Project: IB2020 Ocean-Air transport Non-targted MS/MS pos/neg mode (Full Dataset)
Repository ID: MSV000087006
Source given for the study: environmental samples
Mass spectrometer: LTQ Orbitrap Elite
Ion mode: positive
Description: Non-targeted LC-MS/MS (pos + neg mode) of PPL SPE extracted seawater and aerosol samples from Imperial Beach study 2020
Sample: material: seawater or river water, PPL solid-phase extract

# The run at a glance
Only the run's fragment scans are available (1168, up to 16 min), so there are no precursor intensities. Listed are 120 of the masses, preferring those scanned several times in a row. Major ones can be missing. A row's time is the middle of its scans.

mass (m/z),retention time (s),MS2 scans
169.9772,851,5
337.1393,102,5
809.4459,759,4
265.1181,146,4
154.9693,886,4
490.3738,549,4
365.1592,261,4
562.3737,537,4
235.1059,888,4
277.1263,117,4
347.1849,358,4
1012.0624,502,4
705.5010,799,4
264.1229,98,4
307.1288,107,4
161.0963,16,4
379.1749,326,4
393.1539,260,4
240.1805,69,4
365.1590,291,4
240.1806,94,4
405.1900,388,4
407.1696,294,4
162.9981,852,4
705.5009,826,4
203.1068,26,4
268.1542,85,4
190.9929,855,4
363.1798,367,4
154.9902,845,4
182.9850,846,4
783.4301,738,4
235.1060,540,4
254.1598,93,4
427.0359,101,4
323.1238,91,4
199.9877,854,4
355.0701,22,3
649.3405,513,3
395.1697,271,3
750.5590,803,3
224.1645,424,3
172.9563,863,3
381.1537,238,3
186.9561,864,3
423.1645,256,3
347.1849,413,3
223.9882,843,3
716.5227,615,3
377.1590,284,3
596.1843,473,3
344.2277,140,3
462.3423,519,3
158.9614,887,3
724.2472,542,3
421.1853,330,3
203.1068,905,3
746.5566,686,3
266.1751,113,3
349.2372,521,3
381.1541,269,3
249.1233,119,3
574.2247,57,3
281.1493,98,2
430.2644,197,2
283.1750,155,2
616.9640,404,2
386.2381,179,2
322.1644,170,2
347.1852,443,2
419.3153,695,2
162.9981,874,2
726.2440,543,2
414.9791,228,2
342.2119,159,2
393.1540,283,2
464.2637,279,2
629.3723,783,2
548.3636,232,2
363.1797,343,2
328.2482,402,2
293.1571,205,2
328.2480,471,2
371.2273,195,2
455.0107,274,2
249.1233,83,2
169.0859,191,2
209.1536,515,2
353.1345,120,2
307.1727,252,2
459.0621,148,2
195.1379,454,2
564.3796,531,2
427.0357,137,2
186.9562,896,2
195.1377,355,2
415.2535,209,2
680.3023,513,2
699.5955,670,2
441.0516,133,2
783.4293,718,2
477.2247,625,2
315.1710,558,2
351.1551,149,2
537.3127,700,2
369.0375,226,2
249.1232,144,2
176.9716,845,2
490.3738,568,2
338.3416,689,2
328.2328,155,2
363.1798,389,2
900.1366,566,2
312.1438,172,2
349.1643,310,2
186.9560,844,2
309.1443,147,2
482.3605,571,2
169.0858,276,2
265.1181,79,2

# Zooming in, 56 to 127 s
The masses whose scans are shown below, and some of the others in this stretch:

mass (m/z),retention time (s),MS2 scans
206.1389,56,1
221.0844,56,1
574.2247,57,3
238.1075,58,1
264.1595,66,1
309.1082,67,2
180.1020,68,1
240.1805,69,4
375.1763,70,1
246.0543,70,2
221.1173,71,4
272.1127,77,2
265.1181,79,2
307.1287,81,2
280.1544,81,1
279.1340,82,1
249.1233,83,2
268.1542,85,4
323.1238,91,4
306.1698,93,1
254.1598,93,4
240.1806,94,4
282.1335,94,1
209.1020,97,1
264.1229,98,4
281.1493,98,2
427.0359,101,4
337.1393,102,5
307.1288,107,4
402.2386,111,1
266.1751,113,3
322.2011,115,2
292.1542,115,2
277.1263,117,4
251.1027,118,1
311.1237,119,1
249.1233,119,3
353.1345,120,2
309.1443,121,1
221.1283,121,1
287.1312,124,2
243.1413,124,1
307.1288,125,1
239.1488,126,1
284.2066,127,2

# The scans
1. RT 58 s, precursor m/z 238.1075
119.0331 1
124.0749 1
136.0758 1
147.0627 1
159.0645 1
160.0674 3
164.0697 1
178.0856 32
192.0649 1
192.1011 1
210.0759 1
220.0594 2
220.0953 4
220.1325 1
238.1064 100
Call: Ion C12H16NO4+, likely [M+H]+ of C12H15NO4; structure open.
Assigned peaks:
238.1064: C12H16NO4+ (precursor)
220.0953: C12H14NO3+ (H2O lost)
192.0649: C10H10NO3+ (C2H6O lost)
178.0856: C10H12NO2+ (C2H4O2 lost)

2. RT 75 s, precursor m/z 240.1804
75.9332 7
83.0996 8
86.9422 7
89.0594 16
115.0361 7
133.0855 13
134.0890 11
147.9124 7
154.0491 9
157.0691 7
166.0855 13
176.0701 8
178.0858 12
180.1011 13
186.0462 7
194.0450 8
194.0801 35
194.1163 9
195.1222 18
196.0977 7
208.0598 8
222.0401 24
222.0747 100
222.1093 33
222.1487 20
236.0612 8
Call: The ion is C10H26NO5+. A better scan would help confirm this.

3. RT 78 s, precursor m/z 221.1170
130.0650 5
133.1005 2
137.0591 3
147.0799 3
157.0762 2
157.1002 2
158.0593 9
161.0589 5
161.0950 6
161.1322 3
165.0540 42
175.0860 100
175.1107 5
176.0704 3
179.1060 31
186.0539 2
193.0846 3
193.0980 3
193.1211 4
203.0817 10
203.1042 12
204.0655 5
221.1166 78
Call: Best ion formula, uncertain: C13H17O3+.

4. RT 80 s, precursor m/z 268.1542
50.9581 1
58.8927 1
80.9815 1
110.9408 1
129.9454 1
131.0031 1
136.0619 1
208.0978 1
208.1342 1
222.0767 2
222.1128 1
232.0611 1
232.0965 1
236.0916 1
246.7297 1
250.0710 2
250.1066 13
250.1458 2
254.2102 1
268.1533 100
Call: Best ion formula, uncertain: C14H22NO4+. This ion alone may not settle the call.

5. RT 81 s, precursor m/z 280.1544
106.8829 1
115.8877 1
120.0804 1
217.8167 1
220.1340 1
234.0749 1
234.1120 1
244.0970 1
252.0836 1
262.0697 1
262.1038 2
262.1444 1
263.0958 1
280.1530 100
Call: The ion is C15H22NO4+. This ion alone may not settle the call.

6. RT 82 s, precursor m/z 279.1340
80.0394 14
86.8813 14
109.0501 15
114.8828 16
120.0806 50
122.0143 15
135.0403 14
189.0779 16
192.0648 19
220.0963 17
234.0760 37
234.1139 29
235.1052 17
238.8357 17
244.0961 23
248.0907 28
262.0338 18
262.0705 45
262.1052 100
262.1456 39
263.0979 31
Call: Mass differences fit CH5N to 248.0907, H2O + NH3 to 244.0961, C2H7N to 234.0760. Fragments with one fitting formula: 120.0806 C8H10N+, 109.0501 C4H5N4+. Possible markers: 120.0806 (phenylalanine immonium).

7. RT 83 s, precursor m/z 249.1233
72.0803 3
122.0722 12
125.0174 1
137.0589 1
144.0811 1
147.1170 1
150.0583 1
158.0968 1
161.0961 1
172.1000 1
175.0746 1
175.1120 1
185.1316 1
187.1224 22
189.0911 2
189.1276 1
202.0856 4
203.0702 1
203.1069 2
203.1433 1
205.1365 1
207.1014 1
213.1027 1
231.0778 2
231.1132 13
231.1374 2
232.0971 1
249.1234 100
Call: Ion C13H17N2O3+, likely [M+H]+ of C13H16N2O3; structure open. A better scan would help confirm this.
Assigned peaks:
249.1234: C13H17N2O3+ (precursor)
203.0702: C12H11O3+ (CH6N2 lost)
202.0856: C12H12NO2+ (CH5NO lost)
189.0911: C12H13O2+ (CH4N2O lost)
187.1224: C12H15N2+ (CH2O3 lost)
161.0961: C11H13O+ (C2H4N2O2 lost)
122.0722: C8H10O+•
72.0803: C4H10N+

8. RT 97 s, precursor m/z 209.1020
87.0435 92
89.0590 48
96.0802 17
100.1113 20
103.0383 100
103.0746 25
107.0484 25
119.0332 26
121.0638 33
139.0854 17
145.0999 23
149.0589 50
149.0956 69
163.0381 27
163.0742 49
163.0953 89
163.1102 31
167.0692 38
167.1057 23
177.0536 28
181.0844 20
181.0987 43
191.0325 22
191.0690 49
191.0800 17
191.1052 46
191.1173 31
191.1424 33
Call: Mass differences fit CH2O2 to 163.0953. Fragments with one fitting formula: 145.0999 C11H13+, 103.0746 C5H11O2+, 103.0383 C4H7O3+, 96.0802 C6H10N+, 89.0590 C4H9O2+, 87.0435 C4H7O2+. Possible markers: 89.0590 (polyethylene glycol unit).

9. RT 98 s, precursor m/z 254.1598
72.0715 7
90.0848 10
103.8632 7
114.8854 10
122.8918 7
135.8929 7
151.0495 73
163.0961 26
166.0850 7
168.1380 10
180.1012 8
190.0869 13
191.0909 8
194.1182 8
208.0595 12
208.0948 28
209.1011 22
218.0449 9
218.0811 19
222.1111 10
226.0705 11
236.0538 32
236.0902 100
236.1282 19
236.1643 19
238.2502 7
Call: The ion is C10H24NO6+. A better scan would help confirm this.

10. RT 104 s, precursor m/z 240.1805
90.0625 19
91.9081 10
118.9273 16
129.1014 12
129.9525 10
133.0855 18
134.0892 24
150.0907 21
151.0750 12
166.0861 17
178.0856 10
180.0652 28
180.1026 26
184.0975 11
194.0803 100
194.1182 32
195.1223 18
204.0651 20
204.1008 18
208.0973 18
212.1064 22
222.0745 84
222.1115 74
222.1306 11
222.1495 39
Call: The ion is C10H26NO5+. A better scan would help confirm this.

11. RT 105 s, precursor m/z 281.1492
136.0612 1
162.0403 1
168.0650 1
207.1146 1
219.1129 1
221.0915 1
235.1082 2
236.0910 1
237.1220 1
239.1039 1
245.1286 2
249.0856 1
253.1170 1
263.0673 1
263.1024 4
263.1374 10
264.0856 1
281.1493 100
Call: The ion is C14H21N2O4+. A better scan would help confirm this.
Assigned peaks:
281.1493: C14H21N2O4+ (precursor)
263.1374: C14H19N2O3+ (H2O lost)
253.1170: C12H17N2O4+ (C2H4 lost)
237.1220: C12H17N2O3+ (C2H4O lost)
236.0910: C12H14NO4+ (C2H7N lost)
221.0915: C11H13N2O3+ (C3H8O lost)
168.0650: C8H10NO3+

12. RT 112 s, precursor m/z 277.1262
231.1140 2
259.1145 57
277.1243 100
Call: Ion C10H22NaO7+, likely [M+Na]+ of C10H22O7; structure open. A better scan would help confirm this.
Assigned peaks:
277.1243: C10H22NaO7+ (precursor)
259.1145: C10H20NaO6+ (H2O lost)

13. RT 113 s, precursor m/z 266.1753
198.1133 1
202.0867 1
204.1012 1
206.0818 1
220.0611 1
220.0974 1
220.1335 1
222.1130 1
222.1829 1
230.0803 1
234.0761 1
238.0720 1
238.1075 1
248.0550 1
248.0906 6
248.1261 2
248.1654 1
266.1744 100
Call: Best ion formula, uncertain: C15H24NO3+. A better scan would help confirm this.

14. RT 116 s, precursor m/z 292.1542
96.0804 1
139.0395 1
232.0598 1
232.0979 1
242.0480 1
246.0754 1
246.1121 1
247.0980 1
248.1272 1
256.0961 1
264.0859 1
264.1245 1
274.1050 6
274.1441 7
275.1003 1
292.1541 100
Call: Best ion formula, uncertain: C16H22NO4+. The call may need more than this one scan.

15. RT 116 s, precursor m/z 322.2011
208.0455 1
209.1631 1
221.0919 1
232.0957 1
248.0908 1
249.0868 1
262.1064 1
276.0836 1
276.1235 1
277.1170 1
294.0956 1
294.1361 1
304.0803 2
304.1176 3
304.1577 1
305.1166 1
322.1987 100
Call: Best ion formula, uncertain: C18H28NO4+. A better scan would help confirm this.

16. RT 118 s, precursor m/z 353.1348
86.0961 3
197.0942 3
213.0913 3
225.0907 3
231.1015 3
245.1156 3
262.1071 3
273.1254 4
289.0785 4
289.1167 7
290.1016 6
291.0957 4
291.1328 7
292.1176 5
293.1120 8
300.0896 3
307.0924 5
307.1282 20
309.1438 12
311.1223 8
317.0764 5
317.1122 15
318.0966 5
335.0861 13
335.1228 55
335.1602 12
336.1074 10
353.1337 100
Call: Candidate ion formulas, none certain: C16H21N2O7+, score 0.73. The first would be C16H20N2O7 as [M+H]+. Under C16H21N2O7+: fragment formulas: 336.1074 C16H18NO7+, 335.1228 C16H19N2O6+, 318.0966 C16H16NO6+, 317.1122 C16H17N2O5+, 311.1223 C14H19N2O6+, 309.1438 C15H21N2O5+, 307.1282 C15H19N2O5+, 293.1120 C14H17N2O5+, 292.1176 C15H18NO5+, 291.1328 C15H19N2O4+, 291.0957 C14H15N2O5+, 290.1016 C15H16NO5+, 289.1167 C15H17N2O4+, 262.1071 C14H16NO4+, 245.1156 C15H17O3+, 231.1015 C14H15O3+, 225.0907 C15H13O2+, 86.0961 C5H12N+. Mass differences fit H2O to 335.1228, 2 H2O to 317.1122, CO2 to 309.1438, CH2O2 to 307.1282.

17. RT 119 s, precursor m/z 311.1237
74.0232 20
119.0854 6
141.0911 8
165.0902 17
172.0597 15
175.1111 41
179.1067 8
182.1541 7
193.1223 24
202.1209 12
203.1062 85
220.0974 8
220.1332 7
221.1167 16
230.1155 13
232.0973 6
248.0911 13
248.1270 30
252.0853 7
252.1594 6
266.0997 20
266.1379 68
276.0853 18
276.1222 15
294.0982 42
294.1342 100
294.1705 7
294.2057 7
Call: The ion is C14H19N2O6+. A better scan would help confirm this.

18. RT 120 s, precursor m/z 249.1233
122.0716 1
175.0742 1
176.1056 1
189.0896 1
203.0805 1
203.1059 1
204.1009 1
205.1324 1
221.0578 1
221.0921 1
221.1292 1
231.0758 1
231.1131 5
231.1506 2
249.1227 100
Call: The ion is C13H17N2O3+.

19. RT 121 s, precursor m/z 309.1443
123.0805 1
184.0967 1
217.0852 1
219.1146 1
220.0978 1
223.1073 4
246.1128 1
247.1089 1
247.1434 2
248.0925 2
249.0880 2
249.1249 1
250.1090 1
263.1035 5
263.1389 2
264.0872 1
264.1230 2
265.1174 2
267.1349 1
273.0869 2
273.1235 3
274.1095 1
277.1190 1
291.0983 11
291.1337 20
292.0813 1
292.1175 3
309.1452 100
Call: Mass differences fit NH3 to 292.1175, H2O to 291.1337, CH2O2 to 263.1389. Fragments with one fitting formula: 123.0805 C8H11O+.

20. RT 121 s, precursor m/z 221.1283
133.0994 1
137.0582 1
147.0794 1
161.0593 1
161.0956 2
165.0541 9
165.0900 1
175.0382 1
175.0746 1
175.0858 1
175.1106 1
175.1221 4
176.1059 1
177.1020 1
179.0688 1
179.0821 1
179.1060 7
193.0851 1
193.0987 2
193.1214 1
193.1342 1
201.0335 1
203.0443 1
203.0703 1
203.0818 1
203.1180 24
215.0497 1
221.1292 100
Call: Mass differences fit H2O to 203.1180, CH2O2 to 175.1221.

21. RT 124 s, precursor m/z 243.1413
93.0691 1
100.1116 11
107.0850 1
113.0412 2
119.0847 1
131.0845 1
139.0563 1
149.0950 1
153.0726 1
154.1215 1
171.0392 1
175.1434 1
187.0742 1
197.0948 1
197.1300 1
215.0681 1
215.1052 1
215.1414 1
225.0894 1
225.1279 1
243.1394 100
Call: Fragments with one fitting formula: 107.0850 C8H11+, 93.0691 C7H9+.

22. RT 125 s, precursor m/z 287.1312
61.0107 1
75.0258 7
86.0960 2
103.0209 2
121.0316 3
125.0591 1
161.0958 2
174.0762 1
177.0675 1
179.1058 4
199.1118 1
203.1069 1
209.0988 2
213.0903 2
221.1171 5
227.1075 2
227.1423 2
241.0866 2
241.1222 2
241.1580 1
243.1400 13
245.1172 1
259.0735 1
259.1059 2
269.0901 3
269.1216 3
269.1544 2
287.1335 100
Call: Mass differences fit CO2 to 243.1400. Fragments with one fitting formula: 125.0591 C7H9O2+, 86.0960 C5H12N+.

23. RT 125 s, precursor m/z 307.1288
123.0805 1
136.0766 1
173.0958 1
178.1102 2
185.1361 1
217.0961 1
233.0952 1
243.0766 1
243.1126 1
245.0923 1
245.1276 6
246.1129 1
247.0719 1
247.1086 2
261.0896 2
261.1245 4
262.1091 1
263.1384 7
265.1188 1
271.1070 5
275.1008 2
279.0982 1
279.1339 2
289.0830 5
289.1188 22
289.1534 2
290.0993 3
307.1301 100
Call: Mass differences fit 2 H2O to 271.1070, CO2 to 263.1384. Fragments with one fitting formula: 123.0805 C8H11O+.

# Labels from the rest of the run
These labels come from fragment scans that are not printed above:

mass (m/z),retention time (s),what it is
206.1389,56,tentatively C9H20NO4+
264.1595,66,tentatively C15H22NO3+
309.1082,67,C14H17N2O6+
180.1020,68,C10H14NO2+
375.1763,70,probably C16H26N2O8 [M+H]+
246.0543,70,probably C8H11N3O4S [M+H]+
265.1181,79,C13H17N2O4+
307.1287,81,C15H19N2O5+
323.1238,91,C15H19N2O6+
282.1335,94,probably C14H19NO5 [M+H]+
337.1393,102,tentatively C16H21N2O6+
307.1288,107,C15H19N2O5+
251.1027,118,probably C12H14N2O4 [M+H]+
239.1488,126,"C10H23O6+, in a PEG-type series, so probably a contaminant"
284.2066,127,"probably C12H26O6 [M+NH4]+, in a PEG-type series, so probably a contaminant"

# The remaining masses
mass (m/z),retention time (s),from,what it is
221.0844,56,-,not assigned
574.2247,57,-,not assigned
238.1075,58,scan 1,probably C12H15NO4 [M+H]+
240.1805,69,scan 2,probably C10H26NO5+
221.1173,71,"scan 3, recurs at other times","tentatively C13H17O3+ (perhaps background, or a peak's tail)"
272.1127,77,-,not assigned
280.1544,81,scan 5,probably C15H22NO4+
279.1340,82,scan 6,not assigned
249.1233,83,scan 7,probably C13H16N2O3 [M+H]+
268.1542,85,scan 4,tentatively C14H22NO4+
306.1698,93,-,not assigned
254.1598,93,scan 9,probably C10H24NO6+
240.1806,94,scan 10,"probably C10H26NO5+, in a PEG-type series, so probably a contaminant"
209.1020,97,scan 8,not assigned
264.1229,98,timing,probably [M+H-H2O]+ of the molecule that gives 282.1335 (C14H19NO5)
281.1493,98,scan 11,probably C14H21N2O4+
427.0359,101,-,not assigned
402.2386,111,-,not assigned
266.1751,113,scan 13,tentatively C15H24NO3+
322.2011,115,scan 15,tentatively C18H28NO4+
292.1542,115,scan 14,tentatively C16H22NO4+
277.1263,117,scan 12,probably C10H22O7 [M+Na]+
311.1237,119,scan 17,probably C14H19N2O6+
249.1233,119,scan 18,probably C13H17N2O3+
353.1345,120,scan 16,not assigned
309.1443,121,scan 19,not assigned
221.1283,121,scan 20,not assigned
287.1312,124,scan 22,not assigned
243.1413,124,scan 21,not assigned
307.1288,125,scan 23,not assigned

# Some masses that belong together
- At 94 s, 2 masses probably come from one molecule, C14H19NO5: 282.1335 [M+H]+ and 264.1229 [M+H-H2O]+.